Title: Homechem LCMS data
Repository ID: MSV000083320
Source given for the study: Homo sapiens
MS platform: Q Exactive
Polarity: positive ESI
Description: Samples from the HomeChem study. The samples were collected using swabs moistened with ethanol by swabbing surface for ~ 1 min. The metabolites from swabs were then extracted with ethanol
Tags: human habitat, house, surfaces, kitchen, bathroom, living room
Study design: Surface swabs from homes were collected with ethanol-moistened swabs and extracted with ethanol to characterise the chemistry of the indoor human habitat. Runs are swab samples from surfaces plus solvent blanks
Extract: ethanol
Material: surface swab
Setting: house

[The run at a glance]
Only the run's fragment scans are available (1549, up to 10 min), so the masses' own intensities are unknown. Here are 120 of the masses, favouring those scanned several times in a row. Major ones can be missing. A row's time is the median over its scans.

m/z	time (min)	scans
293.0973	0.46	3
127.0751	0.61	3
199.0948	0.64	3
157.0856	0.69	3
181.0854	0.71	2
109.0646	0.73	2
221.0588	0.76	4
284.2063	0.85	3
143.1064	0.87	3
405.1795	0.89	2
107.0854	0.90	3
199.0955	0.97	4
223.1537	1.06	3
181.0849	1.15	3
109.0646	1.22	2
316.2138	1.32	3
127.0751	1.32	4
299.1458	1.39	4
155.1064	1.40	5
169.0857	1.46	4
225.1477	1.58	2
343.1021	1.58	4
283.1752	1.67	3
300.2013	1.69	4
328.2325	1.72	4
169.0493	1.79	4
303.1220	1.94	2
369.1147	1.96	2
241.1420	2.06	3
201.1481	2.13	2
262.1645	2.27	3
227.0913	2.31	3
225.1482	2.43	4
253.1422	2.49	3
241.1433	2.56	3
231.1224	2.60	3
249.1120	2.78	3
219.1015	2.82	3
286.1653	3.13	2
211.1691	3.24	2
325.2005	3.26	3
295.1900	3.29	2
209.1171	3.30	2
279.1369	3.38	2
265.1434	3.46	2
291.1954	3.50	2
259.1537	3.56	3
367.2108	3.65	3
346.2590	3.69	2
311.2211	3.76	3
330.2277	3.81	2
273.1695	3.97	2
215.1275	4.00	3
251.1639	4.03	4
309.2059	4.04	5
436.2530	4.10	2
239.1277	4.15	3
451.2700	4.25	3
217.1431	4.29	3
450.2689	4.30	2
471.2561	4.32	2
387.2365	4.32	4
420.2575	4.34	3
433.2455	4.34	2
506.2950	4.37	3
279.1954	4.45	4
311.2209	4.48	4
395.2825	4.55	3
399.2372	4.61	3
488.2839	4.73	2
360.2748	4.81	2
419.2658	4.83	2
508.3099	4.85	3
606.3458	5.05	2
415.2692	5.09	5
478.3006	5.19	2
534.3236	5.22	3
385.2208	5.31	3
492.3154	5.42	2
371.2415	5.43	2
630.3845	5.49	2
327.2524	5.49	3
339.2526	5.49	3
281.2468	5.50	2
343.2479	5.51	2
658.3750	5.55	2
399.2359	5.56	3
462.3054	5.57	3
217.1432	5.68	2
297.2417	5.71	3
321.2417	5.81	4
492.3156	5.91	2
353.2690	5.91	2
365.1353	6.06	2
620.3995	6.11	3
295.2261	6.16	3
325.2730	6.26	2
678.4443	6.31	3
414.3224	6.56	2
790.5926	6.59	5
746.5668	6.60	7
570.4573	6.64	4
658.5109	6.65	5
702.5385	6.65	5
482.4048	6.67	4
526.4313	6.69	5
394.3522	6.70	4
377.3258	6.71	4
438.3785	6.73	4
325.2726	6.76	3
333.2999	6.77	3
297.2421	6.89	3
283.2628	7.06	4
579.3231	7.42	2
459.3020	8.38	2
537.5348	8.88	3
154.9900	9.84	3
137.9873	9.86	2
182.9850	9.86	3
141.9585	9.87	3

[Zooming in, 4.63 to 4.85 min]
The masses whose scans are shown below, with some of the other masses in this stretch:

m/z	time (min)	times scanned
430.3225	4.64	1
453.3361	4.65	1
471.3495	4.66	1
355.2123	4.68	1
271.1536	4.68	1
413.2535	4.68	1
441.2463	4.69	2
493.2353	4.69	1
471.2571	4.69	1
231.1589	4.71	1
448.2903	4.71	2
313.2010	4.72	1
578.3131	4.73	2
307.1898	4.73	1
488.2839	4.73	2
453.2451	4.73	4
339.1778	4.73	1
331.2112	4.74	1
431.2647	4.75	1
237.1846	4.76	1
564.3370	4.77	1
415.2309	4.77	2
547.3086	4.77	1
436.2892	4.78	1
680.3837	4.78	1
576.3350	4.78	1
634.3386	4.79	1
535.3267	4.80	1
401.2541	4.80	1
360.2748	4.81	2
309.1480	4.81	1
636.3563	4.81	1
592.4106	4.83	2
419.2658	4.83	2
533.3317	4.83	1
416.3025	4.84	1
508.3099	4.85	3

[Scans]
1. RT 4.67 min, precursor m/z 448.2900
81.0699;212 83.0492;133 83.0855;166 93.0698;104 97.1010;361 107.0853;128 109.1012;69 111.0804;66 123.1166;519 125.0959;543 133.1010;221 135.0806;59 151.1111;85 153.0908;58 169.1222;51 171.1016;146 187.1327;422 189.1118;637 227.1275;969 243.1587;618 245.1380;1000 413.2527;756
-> Tentative composition C22H42NO8+.
Peak assignments: 81.0699 C6H9+; 83.0492 C5H7O+; 83.0855 C6H11+; 93.0698 C7H9+; 97.1010 C7H13+; 107.0853 C8H11+; 109.1012 C8H13+; 111.0804 C7H11O+; 123.1166 C9H15+; 133.1010 C10H13+; 151.1111 C10H15O+; 153.0908 C9H13O2+; 169.1222 C10H17O2+; 171.1016 C9H15O3+; 187.1327 C10H19O3+; 189.1118 C9H17O4+; 227.1275 C12H19O4+; 243.1587 C13H23O4+; 245.1380 C12H21O5+; 413.2527 C22H37O7+ loss of H2O + NH3

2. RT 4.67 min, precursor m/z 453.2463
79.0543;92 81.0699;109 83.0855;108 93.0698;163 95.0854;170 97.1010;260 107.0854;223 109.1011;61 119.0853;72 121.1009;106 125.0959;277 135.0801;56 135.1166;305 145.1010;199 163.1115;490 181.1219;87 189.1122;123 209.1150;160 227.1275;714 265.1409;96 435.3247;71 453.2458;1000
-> Tentative composition C24H37O8+. This ion alone may not settle the call. (p = 0.71).
Peak assignments: 79.0543 C6H7+; 81.0699 C6H9+; 83.0855 C6H11+; 93.0698 C7H9+; 95.0854 C7H11+; 97.1010 C7H13+; 107.0854 C8H11+; 109.1011 C8H13+; 119.0853 C9H11+; 135.1166 C10H15+; 145.1010 C11H13+; 163.1115 C11H15O+; 181.1219 C11H17O2+; 189.1122 C9H17O4+; 227.1275 C12H19O4+; 453.2458 precursor

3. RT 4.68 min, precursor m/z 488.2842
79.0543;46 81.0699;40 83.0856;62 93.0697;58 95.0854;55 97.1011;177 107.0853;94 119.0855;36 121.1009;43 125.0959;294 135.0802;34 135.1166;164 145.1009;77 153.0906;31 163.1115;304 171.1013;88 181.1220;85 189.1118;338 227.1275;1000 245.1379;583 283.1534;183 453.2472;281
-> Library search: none. Ranked ion formulas (unconfirmed): C24H42NO9+, score 0.78. Top candidate: [M+NH4]+ of C24H38O9. If C24H42NO9+: fragments: 453.2472 C24H37O8+, 283.1534 C15H23O5+, 245.1379 C12H21O5+, 227.1275 C12H19O4+, 189.1118 C9H17O4+, 181.1220 C11H17O2+, 171.1013 C9H15O3+, 163.1115 C11H15O+, 145.1009 C11H13+, 135.1166 C10H15+, 107.0853 C8H11+, 97.1011 C7H13+, 95.0854 C7H11+, 93.0697 C7H9+, 83.0856 C6H11+, 79.0543 C6H7+. Precursor loses H2O + NH3 to 453.2472.

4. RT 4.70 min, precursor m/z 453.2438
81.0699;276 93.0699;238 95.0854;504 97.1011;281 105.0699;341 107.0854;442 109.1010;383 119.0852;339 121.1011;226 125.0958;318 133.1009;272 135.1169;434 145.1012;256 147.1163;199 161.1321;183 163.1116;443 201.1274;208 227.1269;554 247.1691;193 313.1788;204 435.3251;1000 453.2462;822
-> Tentative composition C22H38NaO8+. This ion alone may not settle the call. (p = 0.86).
Peak assignments: 81.0699 C6H9+; 93.0699 C7H9+; 95.0854 C7H11+; 97.1011 C7H13+; 105.0699 C8H9+; 107.0854 C8H11+; 109.1010 C8H13+; 119.0852 C9H11+; 133.1009 C10H13+; 135.1169 C10H15+; 145.1012 C11H13+; 147.1163 C11H15+; 161.1321 C12H17+; 163.1116 C11H15O+; 201.1274 C14H17O+; 227.1269 C12H19O4+; 247.1691 C16H23O2+; 313.1788 C20H25O3+; 453.2462 precursor

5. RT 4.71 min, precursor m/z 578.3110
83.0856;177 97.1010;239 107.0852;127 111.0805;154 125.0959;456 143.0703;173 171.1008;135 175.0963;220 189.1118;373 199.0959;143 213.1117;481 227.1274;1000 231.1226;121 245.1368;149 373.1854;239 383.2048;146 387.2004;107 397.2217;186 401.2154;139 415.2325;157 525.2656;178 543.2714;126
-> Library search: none. No formula scored well. Small ions: 143.0703 C7H11O3+, 111.0805 C7H11O+, 107.0852 C8H11+, 97.1010 C7H13+, 83.0856 C6H11+.

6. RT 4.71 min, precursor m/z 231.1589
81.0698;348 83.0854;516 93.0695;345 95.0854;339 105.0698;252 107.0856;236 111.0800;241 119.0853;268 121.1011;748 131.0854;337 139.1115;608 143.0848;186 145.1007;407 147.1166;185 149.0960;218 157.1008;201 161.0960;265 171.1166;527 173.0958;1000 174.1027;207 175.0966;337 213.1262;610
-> Ion C12H23O4+, likely [M+H]+ of C12H22O4; structure open. (p = 0.93).
Peak assignments: 81.0698 C6H9+ loss of C6H14O4; 83.0854 C6H11+ loss of C6H12O4; 93.0695 C7H9+; 95.0854 C7H11+ loss of C5H12O4; 105.0698 C8H9+; 107.0856 C8H11+; 111.0800 C7H11O+ loss of C5H12O3; 119.0853 C9H11+; 131.0854 C10H11+; 139.1115 C9H15O+ loss of C3H8O3; 143.0848 C11H11+; 145.1007 C11H13+; 147.1166 C11H15+; 149.0960 C10H13O+; 161.0960 C11H13O+; 175.0966 C8H15O4+ loss of C4H8

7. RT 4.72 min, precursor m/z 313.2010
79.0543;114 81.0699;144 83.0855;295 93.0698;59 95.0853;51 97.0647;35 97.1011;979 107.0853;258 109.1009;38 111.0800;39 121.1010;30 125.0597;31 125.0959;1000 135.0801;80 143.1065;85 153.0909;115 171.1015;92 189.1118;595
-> Tentative composition C17H29O5+. (p = 0.88).
Peak assignments: 79.0543 C6H7+; 81.0699 C6H9+; 83.0855 C6H11+; 93.0698 C7H9+; 95.0853 C7H11+; 97.1011 C7H13+; 107.0853 C8H11+; 143.1065 C8H15O2+ loss of C9H14O3; 153.0909 C9H13O2+ loss of C8H16O3; 171.1015 C9H15O3+ loss of C8H14O2; 189.1118 C9H17O4+ loss of C8H12O

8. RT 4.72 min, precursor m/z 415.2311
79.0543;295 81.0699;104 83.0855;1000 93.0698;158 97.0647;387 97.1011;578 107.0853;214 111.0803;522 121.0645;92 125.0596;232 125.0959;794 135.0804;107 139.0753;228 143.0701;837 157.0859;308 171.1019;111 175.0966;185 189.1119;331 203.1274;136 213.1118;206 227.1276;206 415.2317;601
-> Tentative composition C21H35O8+. (p = 0.58).
Peak assignments: 79.0543 C6H7+; 81.0699 C6H9+; 83.0855 C6H11+; 93.0698 C7H9+; 97.0647 C6H9O+; 97.1011 C7H13+; 107.0853 C8H11+; 111.0803 C7H11O+; 121.0645 C8H9O+; 125.0596 C7H9O2+; 139.0753 C8H11O2+; 143.0701 C7H11O3+; 157.0859 C8H13O3+; 171.1019 C9H15O3+; 175.0966 C8H15O4+; 189.1119 C9H17O4+; 203.1274 C10H19O4+; 213.1118 C11H17O4+; 227.1276 C12H19O4+ loss of C9H16O4; 415.2317 precursor

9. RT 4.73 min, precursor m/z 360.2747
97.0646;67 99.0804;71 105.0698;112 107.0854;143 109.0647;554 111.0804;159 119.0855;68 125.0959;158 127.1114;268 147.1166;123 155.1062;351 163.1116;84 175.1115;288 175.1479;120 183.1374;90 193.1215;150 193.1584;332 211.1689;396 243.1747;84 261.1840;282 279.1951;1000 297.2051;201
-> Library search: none. Ranked ion formulas (unconfirmed): C19H38NO5+, score 0.75. If C19H38NO5+: assigned product ions: 297.2051 C17H29O4+, 279.1951 C17H27O3+, 261.1840 C17H25O2+, 243.1747 C17H23O+, 211.1689 C13H23O2+, 193.1584 C13H21O+, 193.1215 C12H17O2+, 183.1374 C11H19O2+, 175.1479 C13H19+, 175.1115 C12H15O+, 163.1116 C11H15O+, 155.1062 C9H15O2+, 147.1166 C11H15+, 127.1114 C8H15O+, 119.0855 C9H11+, 111.0804 C7H11O+, 109.0647 C7H9O+, 107.0854 C8H11+, 105.0698 C8H9+, 99.0804 C6H11O+, 97.0646 C6H9O+.

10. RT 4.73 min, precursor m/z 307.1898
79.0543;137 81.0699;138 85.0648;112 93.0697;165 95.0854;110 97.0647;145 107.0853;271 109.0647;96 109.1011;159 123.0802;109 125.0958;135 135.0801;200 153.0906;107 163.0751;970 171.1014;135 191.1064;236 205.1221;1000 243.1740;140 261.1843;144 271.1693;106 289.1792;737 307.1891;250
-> Tentatively the lipid FA 18:5;O2 (C18H26O4, [M+H]+). (p = 0.66).
Peak assignments: 79.0543 C6H7+; 81.0699 C6H9+; 85.0648 C5H9O+; 93.0697 C7H9+; 95.0854 C7H11+; 97.0647 C6H9O+; 107.0853 C8H11+; 109.0647 C7H9O+ loss of C11H18O3; 109.1011 C8H13+ loss of C10H14O4; 153.0906 C9H13O2+ loss of C9H14O2; 163.0751 C10H11O2+ loss of C8H16O2; 171.1014 C9H15O3+ loss of C9H12O; 191.1064 C12H15O2+ loss of C6H12O2; 205.1221 C13H17O2+ loss of C5H10O2; 243.1740 C17H23O+ loss of CH2O2 + H2O; 261.1843 C17H25O2+ loss of CH2O2; 271.1693 C18H23O2+ loss of 2 H2O; 289.1792 C18H25O3+ loss of H2O; 307.1891 precursor

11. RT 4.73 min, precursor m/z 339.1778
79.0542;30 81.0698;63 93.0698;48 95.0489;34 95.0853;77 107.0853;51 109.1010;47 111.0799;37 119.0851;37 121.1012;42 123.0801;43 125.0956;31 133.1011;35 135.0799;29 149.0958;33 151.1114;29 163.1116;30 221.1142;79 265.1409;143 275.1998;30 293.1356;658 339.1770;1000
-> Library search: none. Ranked ion formulas (unconfirmed): C16H28NaO6+, score 0.14. Precursor loses C2H6O to 293.1356. Small ions: 133.1011 C10H13+, 119.0851 C9H11+, 109.1010 C8H13+, 107.0853 C8H11+, 95.0853 C7H11+, 93.0698 C7H9+, 81.0698 C6H9+.

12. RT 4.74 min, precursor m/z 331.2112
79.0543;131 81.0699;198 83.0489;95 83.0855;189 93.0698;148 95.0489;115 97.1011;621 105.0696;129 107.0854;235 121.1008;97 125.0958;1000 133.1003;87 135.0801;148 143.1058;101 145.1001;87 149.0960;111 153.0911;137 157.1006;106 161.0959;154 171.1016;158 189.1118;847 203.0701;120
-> Ion C17H31O6+, likely [M+H]+ of C17H30O6; structure open. (p = 0.85).
Peak assignments: 79.0543 C6H7+; 81.0699 C6H9+; 83.0489 C5H7O+; 83.0855 C6H11+; 93.0698 C7H9+; 95.0489 C6H7O+; 97.1011 C7H13+; 105.0696 C8H9+; 107.0854 C8H11+; 133.1003 C10H13+; 143.1058 C8H15O2+ loss of C9H16O4; 145.1001 C11H13+; 149.0960 C10H13O+; 153.0911 C9H13O2+ loss of C8H18O4; 157.1006 C12H13+; 161.0959 C11H13O+; 171.1016 C9H15O3+ loss of C8H16O3; 189.1118 C9H17O4+ loss of C8H14O2

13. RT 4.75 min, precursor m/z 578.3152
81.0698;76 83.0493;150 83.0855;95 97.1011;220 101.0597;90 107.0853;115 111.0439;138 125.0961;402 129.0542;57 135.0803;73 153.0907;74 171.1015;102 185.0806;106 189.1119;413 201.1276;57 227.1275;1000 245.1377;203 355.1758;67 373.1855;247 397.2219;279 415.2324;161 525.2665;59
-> Tentative composition C27H48NO12+.
Peak assignments: 81.0698 C6H9+; 83.0493 C5H7O+; 83.0855 C6H11+; 97.1011 C7H13+; 101.0597 C5H9O2+; 107.0853 C8H11+; 111.0439 C6H7O2+; 129.0542 C6H9O3+; 153.0907 C9H13O2+; 171.1015 C9H15O3+; 185.0806 C9H13O4+; 189.1119 C9H17O4+; 201.1276 C14H17O+; 227.1275 C12H19O4+; 245.1377 C12H21O5+; 355.1758 C18H27O7+; 373.1855 C18H29O8+; 397.2219 C21H33O7+ loss of C6H15NO5; 415.2324 C21H35O8+ loss of C6H13NO4; 525.2665 C27H41O10+ loss of 2 H2O + NH3

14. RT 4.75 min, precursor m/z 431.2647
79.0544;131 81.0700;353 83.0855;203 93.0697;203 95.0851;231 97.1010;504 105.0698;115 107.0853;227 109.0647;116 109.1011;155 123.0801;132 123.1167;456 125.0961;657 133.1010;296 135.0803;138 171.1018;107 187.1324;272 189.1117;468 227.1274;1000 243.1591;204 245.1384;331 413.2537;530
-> Tentative composition C22H39O8+. (p = 0.59).
Peak assignments: 79.0544 C6H7+; 81.0700 C6H9+; 83.0855 C6H11+; 93.0697 C7H9+; 95.0851 C7H11+; 97.1010 C7H13+; 105.0698 C8H9+; 107.0853 C8H11+; 109.0647 C7H9O+; 109.1011 C8H13+; 123.1167 C9H15+; 133.1010 C10H13+; 171.1018 C9H15O3+; 187.1324 C10H19O3+; 189.1117 C9H17O4+; 227.1274 C12H19O4+; 243.1591 C13H23O4+ loss of C9H16O4; 245.1384 C12H21O5+ loss of C10H18O3; 413.2537 C22H37O7+ loss of H2O

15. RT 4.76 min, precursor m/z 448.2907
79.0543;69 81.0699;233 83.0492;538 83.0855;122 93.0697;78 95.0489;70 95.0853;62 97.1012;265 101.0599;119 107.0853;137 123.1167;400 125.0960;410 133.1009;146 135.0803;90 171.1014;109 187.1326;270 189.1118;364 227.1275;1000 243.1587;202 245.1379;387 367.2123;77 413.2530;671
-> Tentative composition C22H42NO8+.
Peak assignments: 79.0543 C6H7+; 81.0699 C6H9+; 83.0492 C5H7O+; 83.0855 C6H11+; 93.0697 C7H9+; 95.0489 C6H7O+; 95.0853 C7H11+; 97.1012 C7H13+; 101.0599 C5H9O2+; 107.0853 C8H11+; 123.1167 C9H15+; 133.1009 C10H13+; 171.1014 C9H15O3+; 187.1326 C10H19O3+; 189.1118 C9H17O4+; 227.1275 C12H19O4+; 243.1587 C13H23O4+; 245.1379 C12H21O5+; 367.2123 C20H31O6+; 413.2530 C22H37O7+ loss of H2O + NH3

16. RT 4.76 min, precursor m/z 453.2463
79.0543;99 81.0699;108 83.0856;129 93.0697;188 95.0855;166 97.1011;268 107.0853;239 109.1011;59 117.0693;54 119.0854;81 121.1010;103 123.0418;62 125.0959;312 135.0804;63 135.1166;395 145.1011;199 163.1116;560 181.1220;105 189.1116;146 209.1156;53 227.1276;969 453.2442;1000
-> The ion at 227.1276 would be the monomer if this is a proton-bound dimer. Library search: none. Ranked ion formulas (unconfirmed): C24H37O8+, score 0.38; C22H38NaO8+, score 0.10. Small ions: 163.1116 C11H15O+, 145.1011 C11H13+, 135.1166 C10H15+, 119.0854 C9H11+, 117.0693 C9H9+, 109.1011 C8H13+, 107.0853 C8H11+, 97.1011 C7H13+, 95.0855 C7H11+, 93.0697 C7H9+, 83.0856 C6H11+, 81.0699 C6H9+, 79.0543 C6H7+.

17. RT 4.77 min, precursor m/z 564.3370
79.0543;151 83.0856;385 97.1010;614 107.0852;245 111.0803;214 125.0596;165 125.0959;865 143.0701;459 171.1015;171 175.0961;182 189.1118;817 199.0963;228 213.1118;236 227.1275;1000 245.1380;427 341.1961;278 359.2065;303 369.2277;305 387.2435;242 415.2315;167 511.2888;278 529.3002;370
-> Tentative composition C27H50NO11+.
Peak assignments: 79.0543 C6H7+; 83.0856 C6H11+; 97.1010 C7H13+; 107.0852 C8H11+; 111.0803 C7H11O+; 125.0596 C7H9O2+; 143.0701 C7H11O3+; 171.1015 C9H15O3+; 175.0961 C8H15O4+; 189.1118 C9H17O4+; 199.0963 C10H15O4+; 213.1118 C11H17O4+; 227.1275 C12H19O4+; 245.1380 C12H21O5+; 341.1961 C18H29O6+; 359.2065 C18H31O7+; 369.2277 C20H33O6+ loss of C7H17NO5; 415.2315 C21H35O8+ loss of C6H15NO3; 511.2888 C27H43O9+ loss of 2 H2O + NH3; 529.3002 C27H45O10+ loss of H2O + NH3

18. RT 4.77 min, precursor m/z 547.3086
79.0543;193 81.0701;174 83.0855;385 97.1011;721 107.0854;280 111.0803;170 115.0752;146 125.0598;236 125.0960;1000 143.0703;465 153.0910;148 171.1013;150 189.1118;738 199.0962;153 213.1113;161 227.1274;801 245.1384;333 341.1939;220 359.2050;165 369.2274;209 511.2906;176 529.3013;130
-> Tentative composition C27H47O11+.
Peak assignments: 79.0543 C6H7+; 81.0701 C6H9+; 83.0855 C6H11+; 97.1011 C7H13+; 107.0854 C8H11+; 111.0803 C7H11O+; 115.0752 C6H11O2+; 125.0598 C7H9O2+; 143.0703 C7H11O3+; 153.0910 C9H13O2+; 171.1013 C9H15O3+; 189.1118 C9H17O4+; 199.0962 C10H15O4+; 213.1113 C11H17O4+; 227.1274 C12H19O4+; 245.1384 C12H21O5+; 341.1939 C18H29O6+; 359.2050 C18H31O7+ loss of C9H16O4; 369.2274 C20H33O6+ loss of C7H14O5; 511.2906 C27H43O9+ loss of 2 H2O; 529.3013 C27H45O10+ loss of H2O

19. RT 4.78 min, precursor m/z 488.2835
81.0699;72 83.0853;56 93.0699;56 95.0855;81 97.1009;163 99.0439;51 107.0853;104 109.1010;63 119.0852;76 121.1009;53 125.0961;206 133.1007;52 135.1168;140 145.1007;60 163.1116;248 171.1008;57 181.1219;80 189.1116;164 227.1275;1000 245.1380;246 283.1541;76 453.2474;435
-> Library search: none. Ranked ion formulas (unconfirmed): C24H42NO9+, score 0.42. Precursor loses H2O + NH3 to 453.2474. Small ions: 163.1116 C11H15O+, 145.1007 C11H13+, 135.1168 C10H15+, 133.1007 C10H13+, 119.0852 C9H11+, 109.1010 C8H13+, 107.0853 C8H11+, 99.0439 C5H7O2+, 97.1009 C7H13+, 95.0855 C7H11+, 93.0699 C7H9+, 83.0853 C6H11+, 81.0699 C6H9+.

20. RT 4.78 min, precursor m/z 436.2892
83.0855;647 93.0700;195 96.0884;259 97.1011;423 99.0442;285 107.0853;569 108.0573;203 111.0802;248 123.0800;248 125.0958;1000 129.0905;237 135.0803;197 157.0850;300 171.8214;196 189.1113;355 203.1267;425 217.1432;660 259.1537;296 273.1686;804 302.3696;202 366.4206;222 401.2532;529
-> Tentative composition C21H42NO8+.
Peak assignments: 83.0855 C6H11+; 93.0700 C7H9+; 97.1011 C7H13+; 99.0442 C5H7O2+; 107.0853 C8H11+; 108.0573 C7H8O+•; 111.0802 C7H11O+; 129.0905 C7H13O2+; 157.0850 C8H13O3+; 189.1113 C9H17O4+; 203.1267 C10H19O4+; 217.1432 C11H21O4+; 259.1537 C13H23O5+ loss of C8H19NO3; 273.1686 C14H25O5+ loss of C7H17NO3; 401.2532 C21H37O7+ loss of H2O + NH3

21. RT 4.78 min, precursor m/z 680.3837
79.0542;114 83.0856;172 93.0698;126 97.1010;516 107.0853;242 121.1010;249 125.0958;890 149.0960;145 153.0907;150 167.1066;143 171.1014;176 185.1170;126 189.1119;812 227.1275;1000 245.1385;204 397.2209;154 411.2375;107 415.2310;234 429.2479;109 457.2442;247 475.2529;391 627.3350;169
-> Tentative composition C32H58NO14+.
Peak assignments: 79.0542 C6H7+; 83.0856 C6H11+; 93.0698 C7H9+; 97.1010 C7H13+; 107.0853 C8H11+; 149.0960 C10H13O+; 153.0907 C9H13O2+; 167.1066 C10H15O2+; 171.1014 C9H15O3+; 185.1170 C10H17O3+; 189.1119 C9H17O4+; 227.1275 C12H19O4+; 245.1385 C12H21O5+; 397.2209 C21H33O7+; 411.2375 C22H35O7+; 415.2310 C21H35O8+; 429.2479 C22H37O8+; 457.2442 C23H37O9+; 475.2529 C23H39O10+; 627.3350 C32H51O12+ loss of 2 H2O + NH3

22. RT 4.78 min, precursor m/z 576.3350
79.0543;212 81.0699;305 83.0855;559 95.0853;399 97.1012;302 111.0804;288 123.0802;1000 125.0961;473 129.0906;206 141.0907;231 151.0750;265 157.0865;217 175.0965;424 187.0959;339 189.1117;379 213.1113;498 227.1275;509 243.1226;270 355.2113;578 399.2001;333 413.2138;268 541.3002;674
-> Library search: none. Ranked ion formulas (unconfirmed): C32H50NO6S+, score 0.76; C28H50NO11+, score 0.12. If C32H50NO6S+: assigned product ions: 541.3002 C32H45O5S+, 413.2138 C25H33O3S+, 399.2001 C24H31O3S+, 355.2113 C19H31O6+, 243.1226 C12H19O5+, 227.1275 C12H19O4+, 213.1113 C11H17O4+, 189.1117 C9H17O4+, 187.0959 C9H15O4+, 175.0965 C8H15O4+, 157.0865 C8H13O3+, 151.0750 C9H11O2+, 141.0907 C8H13O2+, 129.0906 C7H13O2+, 111.0804 C7H11O+, 97.1012 C7H13+, 95.0853 C7H11+, 83.0855 C6H11+, 81.0699 C6H9+, 79.0543 C6H7+.

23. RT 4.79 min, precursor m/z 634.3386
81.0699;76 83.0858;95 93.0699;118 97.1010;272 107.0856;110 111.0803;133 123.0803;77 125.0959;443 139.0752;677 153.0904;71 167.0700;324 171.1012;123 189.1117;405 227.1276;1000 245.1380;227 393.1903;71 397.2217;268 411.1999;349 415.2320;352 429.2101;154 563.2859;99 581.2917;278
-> Tentative composition C30H52NO13+. (p = 0.69).
Peak assignments: 81.0699 C6H9+; 83.0858 C6H11+; 93.0699 C7H9+; 97.1010 C7H13+; 107.0856 C8H11+; 111.0803 C7H11O+; 139.0752 C8H11O2+; 153.0904 C9H13O2+; 167.0700 C9H11O3+; 171.1012 C9H15O3+; 189.1117 C9H17O4+; 227.1276 C12H19O4+; 245.1380 C12H21O5+; 397.2217 C21H33O7+; 411.1999 C21H31O8+; 415.2320 C21H35O8+; 429.2101 C21H33O9+; 563.2859 C30H43O10+

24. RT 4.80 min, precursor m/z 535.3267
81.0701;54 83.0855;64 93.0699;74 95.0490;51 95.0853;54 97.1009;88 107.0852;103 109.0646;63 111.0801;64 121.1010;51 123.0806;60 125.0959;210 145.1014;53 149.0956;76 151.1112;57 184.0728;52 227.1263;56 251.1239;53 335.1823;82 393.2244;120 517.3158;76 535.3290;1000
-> Tentative composition C30H47O8+. This scan alone may not settle the call. (p = 0.83).
Chance of each structure for C30H46O8 [M+H]+: 10% Cucurbitacin H, CC1(C)C(=O)C(O)CC2C1=CCC1C2(C)C(=O)CC2(C)C(C(C)(O)C(=O)CC(O)C(C)(C)O)C(O)CC12C; 8% CC(C)(O)C(O)CC(=O)C(C)(O)C1C(O)CC2(C)C3CC=C4C(CC(=O)C(O)C4(C)C)C3(C)C(=O)CC12C; 82% something else
Peak assignments: 81.0701 C6H9+; 83.0855 C6H11+; 93.0699 C7H9+; 95.0490 C6H7O+; 95.0853 C7H11+; 97.1009 C7H13+; 107.0852 C8H11+; 109.0646 C7H9O+; 111.0801 C7H11O+; 145.1014 C11H13+; 149.0956 C10H13O+; 151.1112 C10H15O+; 517.3158 C30H45O7+ loss of H2O; 535.3290 precursor

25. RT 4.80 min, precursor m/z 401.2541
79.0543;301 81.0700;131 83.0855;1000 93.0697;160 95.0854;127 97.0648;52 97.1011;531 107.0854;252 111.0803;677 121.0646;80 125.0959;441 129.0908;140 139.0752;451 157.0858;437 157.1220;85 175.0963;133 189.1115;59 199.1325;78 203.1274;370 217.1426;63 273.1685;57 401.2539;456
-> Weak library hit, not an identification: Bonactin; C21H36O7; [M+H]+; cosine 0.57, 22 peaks. Ranked ion formulas (unconfirmed): C21H37O7+, score 0.44. Small ions: 157.0858 C8H13O3+, 129.0908 C7H13O2+, 121.0646 C8H9O+, 111.0803 C7H11O+, 107.0854 C8H11+, 97.1011 C7H13+, 97.0648 C6H9O+, 95.0854 C7H11+, 93.0697 C7H9+, 83.0855 C6H11+, 81.0700 C6H9+, 79.0543 C6H7+.

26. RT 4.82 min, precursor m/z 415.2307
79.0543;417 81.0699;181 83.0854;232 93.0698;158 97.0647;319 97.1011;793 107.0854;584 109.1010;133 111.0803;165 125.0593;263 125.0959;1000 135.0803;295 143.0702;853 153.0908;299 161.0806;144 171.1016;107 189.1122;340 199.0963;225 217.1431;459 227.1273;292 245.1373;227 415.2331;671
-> Tentative composition C21H35O8+. (p = 0.58).
Peak assignments: 79.0543 C6H7+; 81.0699 C6H9+; 83.0854 C6H11+; 93.0698 C7H9+; 97.0647 C6H9O+; 97.1011 C7H13+; 107.0854 C8H11+; 109.1010 C8H13+; 111.0803 C7H11O+; 125.0593 C7H9O2+; 143.0702 C7H11O3+; 153.0908 C9H13O2+; 161.0806 C7H13O4+; 171.1016 C9H15O3+; 189.1122 C9H17O4+; 199.0963 C10H15O4+; 217.1431 C11H21O4+ loss of C10H14O4; 227.1273 C12H19O4+ loss of C9H16O4; 245.1373 C12H21O5+ loss of C9H14O3; 415.2331 precursor

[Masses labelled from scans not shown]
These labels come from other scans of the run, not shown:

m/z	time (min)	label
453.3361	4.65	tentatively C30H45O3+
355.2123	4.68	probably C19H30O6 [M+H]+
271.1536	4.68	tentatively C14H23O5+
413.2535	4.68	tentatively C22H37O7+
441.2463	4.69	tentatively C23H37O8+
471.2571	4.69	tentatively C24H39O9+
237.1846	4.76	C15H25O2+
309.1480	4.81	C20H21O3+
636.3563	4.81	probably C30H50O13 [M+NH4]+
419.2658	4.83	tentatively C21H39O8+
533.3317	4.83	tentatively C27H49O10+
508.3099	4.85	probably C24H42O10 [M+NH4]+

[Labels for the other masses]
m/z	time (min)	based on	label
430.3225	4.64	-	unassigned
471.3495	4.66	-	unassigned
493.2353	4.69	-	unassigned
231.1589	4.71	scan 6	probably C12H22O4 [M+H]+
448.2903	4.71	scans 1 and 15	tentatively C22H42NO8+
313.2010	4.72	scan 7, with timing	probably [M+H-H2O]+ of the molecule that gives 331.2112 (C17H30O6)
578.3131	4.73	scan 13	tentatively C27H48NO12+
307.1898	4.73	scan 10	tentatively FA 18:5;O2, C18H26O4 [M+H]+
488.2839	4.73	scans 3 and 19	unassigned
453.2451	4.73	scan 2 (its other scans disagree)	tentatively C24H37O8+
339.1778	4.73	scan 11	unassigned
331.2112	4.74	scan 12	probably C17H30O6 [M+H]+
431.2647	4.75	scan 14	tentatively C22H39O8+
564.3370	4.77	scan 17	tentatively C27H50NO11+
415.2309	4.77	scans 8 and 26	tentatively C21H35O8+
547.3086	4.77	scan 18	tentatively C27H47O11+
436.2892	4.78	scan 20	tentatively C21H42NO8+
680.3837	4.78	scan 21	tentatively C32H58NO14+
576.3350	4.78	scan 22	unassigned
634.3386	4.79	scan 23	tentatively C30H52NO13+
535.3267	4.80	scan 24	tentatively C30H47O8+
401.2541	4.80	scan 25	unassigned
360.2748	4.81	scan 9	unassigned
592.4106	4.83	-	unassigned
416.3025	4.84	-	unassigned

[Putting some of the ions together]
- At 4.74 min, 2 masses probably come from one molecule, C17H30O6: 331.2112 [M+H]+ and 313.2010 [M+H-H2O]+.